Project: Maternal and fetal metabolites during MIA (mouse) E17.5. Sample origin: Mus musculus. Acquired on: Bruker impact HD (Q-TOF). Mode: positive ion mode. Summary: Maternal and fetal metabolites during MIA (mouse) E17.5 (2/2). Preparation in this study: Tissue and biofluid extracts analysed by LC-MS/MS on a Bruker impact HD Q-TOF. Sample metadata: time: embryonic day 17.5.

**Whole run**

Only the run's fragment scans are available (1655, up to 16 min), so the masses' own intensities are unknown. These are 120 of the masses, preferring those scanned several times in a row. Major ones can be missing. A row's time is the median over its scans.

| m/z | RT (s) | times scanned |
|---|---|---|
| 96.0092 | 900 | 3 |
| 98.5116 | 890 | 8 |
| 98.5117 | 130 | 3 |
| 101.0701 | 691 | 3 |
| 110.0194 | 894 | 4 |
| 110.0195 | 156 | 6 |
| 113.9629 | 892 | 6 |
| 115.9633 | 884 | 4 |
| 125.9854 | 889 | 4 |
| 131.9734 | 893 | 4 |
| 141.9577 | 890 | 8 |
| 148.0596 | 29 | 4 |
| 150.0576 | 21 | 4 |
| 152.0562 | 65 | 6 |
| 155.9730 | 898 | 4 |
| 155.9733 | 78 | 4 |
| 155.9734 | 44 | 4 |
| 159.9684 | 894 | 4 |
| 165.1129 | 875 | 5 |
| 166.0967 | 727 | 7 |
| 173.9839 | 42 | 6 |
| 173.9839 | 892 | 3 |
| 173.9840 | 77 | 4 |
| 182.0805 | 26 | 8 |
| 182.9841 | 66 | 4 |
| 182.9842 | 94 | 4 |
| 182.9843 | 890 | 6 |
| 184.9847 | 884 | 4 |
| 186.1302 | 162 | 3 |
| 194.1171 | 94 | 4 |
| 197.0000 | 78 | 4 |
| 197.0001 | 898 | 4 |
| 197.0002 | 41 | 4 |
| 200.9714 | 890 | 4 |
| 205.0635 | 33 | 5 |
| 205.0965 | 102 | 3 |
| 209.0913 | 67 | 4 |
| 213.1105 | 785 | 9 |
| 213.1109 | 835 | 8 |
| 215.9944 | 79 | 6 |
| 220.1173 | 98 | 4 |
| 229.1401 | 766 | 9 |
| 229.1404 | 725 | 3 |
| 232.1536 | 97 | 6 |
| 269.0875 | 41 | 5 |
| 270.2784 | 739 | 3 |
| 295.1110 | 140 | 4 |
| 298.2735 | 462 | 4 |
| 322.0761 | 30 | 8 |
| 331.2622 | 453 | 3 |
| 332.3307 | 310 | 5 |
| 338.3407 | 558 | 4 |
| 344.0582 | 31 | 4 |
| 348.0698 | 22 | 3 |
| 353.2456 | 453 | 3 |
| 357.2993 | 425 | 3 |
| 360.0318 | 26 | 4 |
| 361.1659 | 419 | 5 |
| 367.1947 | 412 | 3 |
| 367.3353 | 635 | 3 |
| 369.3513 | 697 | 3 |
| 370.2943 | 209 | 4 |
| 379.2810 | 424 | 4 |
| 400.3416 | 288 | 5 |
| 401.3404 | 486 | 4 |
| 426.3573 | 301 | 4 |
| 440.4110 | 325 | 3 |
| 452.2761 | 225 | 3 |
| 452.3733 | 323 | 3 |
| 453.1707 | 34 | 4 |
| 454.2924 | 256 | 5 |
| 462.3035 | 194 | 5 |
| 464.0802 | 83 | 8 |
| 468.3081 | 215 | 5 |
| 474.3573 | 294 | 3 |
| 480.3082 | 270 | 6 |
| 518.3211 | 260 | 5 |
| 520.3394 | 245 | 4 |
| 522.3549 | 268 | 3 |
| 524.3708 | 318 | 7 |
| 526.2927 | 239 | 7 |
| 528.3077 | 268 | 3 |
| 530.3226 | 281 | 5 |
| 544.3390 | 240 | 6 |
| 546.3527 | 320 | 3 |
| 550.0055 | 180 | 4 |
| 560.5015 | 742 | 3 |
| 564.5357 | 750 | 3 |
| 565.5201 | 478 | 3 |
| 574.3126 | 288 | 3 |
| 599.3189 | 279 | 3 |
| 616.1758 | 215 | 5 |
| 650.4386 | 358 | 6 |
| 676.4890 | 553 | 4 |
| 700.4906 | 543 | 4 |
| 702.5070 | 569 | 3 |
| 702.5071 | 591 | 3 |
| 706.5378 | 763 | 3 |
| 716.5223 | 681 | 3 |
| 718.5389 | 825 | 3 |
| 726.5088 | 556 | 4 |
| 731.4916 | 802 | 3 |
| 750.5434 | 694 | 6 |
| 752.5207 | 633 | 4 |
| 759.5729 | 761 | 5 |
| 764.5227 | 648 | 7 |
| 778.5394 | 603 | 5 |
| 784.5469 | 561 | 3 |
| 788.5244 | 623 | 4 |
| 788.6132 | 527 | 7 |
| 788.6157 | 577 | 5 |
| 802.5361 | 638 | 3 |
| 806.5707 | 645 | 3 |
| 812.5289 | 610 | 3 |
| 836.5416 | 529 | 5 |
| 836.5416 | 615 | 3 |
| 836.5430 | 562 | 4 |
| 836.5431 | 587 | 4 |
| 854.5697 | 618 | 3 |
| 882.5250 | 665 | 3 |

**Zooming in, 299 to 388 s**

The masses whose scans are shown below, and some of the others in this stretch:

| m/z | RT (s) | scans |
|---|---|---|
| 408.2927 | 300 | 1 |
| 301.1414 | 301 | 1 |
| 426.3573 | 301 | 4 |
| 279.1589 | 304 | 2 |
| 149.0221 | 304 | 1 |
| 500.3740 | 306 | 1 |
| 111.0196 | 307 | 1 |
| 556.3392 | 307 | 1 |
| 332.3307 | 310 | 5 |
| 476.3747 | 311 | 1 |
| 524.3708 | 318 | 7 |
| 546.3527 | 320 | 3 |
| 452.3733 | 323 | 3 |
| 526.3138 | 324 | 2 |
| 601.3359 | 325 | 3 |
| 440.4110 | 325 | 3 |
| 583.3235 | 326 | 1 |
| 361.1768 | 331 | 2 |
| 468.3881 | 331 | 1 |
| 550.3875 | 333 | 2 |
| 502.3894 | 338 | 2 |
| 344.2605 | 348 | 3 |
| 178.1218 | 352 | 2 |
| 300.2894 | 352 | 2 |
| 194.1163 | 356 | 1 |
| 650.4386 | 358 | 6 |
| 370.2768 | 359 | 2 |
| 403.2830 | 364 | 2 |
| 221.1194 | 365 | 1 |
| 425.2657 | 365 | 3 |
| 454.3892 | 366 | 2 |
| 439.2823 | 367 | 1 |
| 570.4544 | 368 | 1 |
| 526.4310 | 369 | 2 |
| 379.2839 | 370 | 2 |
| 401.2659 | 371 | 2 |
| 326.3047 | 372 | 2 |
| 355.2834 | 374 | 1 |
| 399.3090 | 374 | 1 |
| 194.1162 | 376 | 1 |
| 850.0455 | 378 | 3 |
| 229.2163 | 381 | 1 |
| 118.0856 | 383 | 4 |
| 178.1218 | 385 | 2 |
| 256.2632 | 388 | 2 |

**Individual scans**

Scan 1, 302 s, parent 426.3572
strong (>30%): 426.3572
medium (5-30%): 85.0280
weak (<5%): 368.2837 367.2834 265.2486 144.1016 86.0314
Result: Fragments are those of a acylcarnitine. Mass fits CAR 18:1, C25H47NO4, as [M+H]+. Double-bond position and branching are not determined.
Peaks: 426.3572 precursor | 367.2834 C22H39O4+ | 144.1016 C7H14NO2+ | 85.0280 C4H5O2+

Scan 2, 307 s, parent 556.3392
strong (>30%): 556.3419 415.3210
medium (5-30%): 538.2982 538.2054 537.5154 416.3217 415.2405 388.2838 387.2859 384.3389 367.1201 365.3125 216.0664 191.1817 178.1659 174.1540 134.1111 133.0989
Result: lysophosphatidylethanolamine; LPE 24:5; C29H50NO7P; [M+H]+. Double-bond position and branching are not determined.
Peaks: 556.3419 precursor | 415.3210 C27H43O3+ | 388.2838 C24H38NO3+

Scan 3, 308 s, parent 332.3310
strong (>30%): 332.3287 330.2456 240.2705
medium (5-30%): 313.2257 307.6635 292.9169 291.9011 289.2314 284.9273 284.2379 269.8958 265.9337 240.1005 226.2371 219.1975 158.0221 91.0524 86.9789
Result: Tentative composition C23H42N+.

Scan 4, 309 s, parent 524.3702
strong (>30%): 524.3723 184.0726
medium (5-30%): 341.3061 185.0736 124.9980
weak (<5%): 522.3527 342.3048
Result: The ion is C26H55NO7P+.
Peaks: 524.3723 precursor | 184.0726 C5H15NO4P+

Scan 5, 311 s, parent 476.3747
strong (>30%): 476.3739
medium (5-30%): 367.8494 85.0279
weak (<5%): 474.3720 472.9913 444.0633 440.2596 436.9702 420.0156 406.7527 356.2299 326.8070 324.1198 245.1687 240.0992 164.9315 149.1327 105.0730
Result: By mass alone: 149.1327 C11H17+, 85.0279 C4H5O2+.

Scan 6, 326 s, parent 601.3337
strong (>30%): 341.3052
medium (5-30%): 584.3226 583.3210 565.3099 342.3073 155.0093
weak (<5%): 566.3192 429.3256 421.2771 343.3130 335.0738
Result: Lipid LPI 18:0 (C27H53O12P, [M+H]+); chains and positions are not fixed.
Peaks: 583.3210 C27H52O11P+ | 565.3099 C27H50O10P+ | 341.3052 C21H41O3+ | 155.0093 C3H8O5P+

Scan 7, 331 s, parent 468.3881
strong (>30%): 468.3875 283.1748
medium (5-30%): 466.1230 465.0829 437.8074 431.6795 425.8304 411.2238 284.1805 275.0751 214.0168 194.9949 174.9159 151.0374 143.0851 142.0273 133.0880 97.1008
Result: Tentative composition C24H54NO7+.
Peaks: 468.3875 precursor | 283.1748 C12H27O7+ | 143.0851 C11H11+ | 97.1008 C7H13+

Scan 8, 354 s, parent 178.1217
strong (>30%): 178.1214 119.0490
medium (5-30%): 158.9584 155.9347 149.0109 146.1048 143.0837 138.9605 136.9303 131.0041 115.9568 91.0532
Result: Tentative composition C11H16NO+. This scan alone may not settle the call.

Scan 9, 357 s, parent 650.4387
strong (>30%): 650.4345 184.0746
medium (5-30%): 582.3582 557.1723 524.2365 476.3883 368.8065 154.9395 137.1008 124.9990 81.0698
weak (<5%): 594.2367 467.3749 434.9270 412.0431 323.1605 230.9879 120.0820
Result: Probably PC 25:1;O, C33H64NO9P, as [M+H]+.
Peaks: 323.1605 C14H28O6P+ | 184.0746 C12H10NO+ | 124.9990 C2H6O4P+ | 81.0698 C6H9+

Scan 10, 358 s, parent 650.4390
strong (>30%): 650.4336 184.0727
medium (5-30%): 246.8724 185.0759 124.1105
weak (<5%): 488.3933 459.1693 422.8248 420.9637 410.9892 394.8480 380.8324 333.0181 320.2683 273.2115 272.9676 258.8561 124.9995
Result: Probably PC 25:1;O, C33H64NO9P, as [M+H]+.
Peaks: 650.4336 precursor | 184.0727 C5H15NO4P+

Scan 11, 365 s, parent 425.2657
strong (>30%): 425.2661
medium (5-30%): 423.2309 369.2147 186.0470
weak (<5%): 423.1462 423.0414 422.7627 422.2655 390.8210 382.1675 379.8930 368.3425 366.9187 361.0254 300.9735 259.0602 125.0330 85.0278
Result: Tentative composition C25H38NaO4+. Another ion of the same compound would help confirm this.

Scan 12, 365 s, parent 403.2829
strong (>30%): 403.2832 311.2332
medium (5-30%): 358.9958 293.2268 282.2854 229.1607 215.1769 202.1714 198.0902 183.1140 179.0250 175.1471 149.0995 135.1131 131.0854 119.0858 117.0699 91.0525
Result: By mass alone: 131.0854 C10H11+, 119.0858 C9H11+, 117.0699 C9H9+.

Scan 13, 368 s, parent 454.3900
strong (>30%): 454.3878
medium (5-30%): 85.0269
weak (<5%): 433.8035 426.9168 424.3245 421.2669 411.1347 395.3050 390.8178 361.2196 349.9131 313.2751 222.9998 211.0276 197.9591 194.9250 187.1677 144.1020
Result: Tentative composition C27H52NO4+. This scan alone may not settle the call.

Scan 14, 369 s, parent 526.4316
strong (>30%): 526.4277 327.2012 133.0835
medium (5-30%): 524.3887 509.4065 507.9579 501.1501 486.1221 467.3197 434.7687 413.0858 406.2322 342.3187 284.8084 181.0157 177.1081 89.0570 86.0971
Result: Tentative composition C27H60NO8+. This spectrum alone may not be enough to confirm it. Some main peaks are unassigned, so the spectrum may be mixed.

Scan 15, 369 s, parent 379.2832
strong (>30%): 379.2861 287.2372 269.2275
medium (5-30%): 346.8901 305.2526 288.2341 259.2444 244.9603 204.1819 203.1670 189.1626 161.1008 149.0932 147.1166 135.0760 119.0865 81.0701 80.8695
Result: By mass alone: 147.1166 C11H15+, 81.0701 C6H9+.

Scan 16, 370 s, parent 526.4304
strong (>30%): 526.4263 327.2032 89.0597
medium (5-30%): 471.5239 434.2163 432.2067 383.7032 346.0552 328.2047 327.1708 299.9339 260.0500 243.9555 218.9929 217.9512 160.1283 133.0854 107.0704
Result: By mass alone: 133.0854 C6H13O3+, 107.0704 C4H11O3+, 89.0597 C4H9O2+. Often a marker: 133.0854 (polyethylene glycol unit), 89.0597 (polyethylene glycol unit); isomers are possible.

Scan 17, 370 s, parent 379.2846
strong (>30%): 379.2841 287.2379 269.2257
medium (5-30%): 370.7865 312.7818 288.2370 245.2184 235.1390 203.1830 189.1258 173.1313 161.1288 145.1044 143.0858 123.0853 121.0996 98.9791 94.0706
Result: Tentative composition C23H39O4+.

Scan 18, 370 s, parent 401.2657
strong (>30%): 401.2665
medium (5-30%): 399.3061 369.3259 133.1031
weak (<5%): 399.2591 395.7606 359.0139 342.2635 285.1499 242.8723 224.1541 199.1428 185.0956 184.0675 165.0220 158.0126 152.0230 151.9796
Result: Tentative composition C23H38NaO4+. Another ion of the same compound would help confirm this.

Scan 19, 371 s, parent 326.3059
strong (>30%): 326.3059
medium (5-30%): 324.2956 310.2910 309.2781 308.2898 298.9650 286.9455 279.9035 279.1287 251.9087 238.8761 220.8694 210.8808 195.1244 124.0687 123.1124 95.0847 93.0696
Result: The ion is C20H40NO2+.

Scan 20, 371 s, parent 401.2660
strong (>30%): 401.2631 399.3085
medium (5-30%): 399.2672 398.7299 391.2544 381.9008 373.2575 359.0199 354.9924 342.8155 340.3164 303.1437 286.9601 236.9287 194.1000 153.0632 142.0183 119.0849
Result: Tentative composition C23H38NaO4+. Another ion of the same compound would help confirm this.

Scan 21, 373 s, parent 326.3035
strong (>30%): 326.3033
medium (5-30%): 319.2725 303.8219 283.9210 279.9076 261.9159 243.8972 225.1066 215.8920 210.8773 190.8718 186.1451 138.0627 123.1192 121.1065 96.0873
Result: Tentative composition C20H40NO2+. This scan alone may not settle the call.

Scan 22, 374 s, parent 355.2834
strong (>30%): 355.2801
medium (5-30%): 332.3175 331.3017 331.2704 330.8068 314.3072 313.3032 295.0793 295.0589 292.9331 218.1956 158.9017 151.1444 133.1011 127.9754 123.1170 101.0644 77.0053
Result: By mass alone: 133.1011 C10H13+, 123.1170 C9H15+.

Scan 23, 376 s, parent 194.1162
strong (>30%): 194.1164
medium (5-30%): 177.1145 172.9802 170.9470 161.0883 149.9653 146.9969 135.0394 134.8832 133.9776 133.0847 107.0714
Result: Tentative composition C11H16NO2+. This scan alone may not settle the call.

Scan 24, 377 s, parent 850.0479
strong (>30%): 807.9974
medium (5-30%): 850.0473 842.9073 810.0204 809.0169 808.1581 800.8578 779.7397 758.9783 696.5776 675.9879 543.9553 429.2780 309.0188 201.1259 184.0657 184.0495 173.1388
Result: Neutral losses: C3H6 to 807.9974. By mass alone: 173.1388 C7H17N4O+.

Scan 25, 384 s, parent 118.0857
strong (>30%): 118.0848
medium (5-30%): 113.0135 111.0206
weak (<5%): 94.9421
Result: Tentative composition C5H12NO2+. This scan alone may not settle the call.

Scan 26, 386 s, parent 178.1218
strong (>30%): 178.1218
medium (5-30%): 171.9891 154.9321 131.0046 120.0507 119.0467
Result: Tentative composition C11H16NO+. This scan alone may not settle the call.

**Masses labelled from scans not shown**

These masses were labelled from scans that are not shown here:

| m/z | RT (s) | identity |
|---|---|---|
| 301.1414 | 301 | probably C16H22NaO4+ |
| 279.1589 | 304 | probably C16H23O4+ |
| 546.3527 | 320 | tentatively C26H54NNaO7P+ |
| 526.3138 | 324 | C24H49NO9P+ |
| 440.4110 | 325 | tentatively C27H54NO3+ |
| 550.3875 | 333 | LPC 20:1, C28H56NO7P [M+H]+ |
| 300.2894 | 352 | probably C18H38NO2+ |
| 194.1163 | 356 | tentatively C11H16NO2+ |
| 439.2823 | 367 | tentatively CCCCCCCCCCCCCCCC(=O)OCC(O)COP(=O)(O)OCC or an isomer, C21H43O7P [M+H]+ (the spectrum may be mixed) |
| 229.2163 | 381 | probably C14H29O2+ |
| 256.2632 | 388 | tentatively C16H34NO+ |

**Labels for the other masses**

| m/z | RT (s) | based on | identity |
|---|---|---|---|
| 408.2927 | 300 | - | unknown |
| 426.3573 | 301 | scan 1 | CAR 18:1, C25H47NO4 [M+H]+ |
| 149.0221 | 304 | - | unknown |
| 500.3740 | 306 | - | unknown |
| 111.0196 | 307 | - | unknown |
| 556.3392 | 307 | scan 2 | LPE 24:5, C29H50NO7P [M+H]+ |
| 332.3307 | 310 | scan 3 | tentatively C23H42N+ |
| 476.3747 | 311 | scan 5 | unknown |
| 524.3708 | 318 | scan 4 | C26H55NO7P+ |
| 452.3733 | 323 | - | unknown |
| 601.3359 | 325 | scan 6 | LPI 18:0, C27H53O12P [M+H]+ |
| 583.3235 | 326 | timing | probably [M+H-H2O]+ of the molecule that gives 601.3359 (LPI 18:0) |
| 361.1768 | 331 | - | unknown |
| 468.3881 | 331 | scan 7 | tentatively C24H54NO7+ |
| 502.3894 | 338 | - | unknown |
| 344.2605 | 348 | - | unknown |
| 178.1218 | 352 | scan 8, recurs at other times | tentatively C11H16NO+ (perhaps background, or a peak's tail) |
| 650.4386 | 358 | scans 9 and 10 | likely PC 25:1;O, C33H64NO9P [M+H]+ |
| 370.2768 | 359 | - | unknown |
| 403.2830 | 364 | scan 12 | unknown |
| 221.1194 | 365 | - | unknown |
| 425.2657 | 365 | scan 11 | tentatively C25H38NaO4+ |
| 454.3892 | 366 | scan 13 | tentatively C27H52NO4+ |
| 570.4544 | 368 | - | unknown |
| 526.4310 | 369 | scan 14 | tentatively C27H60NO8+ (the spectrum may be mixed) |
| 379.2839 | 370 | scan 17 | tentatively C23H39O4+ |
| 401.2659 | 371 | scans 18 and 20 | tentatively C23H38NaO4+ |
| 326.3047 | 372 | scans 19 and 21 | probably C20H40NO2+ |
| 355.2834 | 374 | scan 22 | unknown |
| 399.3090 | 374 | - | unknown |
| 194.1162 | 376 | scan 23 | tentatively C11H16NO2+ |
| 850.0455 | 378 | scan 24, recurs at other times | unknown (perhaps background, or a peak's tail) |
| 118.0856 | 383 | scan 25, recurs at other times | tentatively C5H12NO2+ (perhaps background, or a peak's tail) |
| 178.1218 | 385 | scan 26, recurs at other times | tentatively C11H16NO+ (perhaps background, or a peak's tail) |

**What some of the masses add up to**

- At 325 s, 2 masses probably come from one molecule, LPI 18:0 (C27H53O12P): 601.3359 [M+H]+ and 583.3235 [M+H-H2O]+.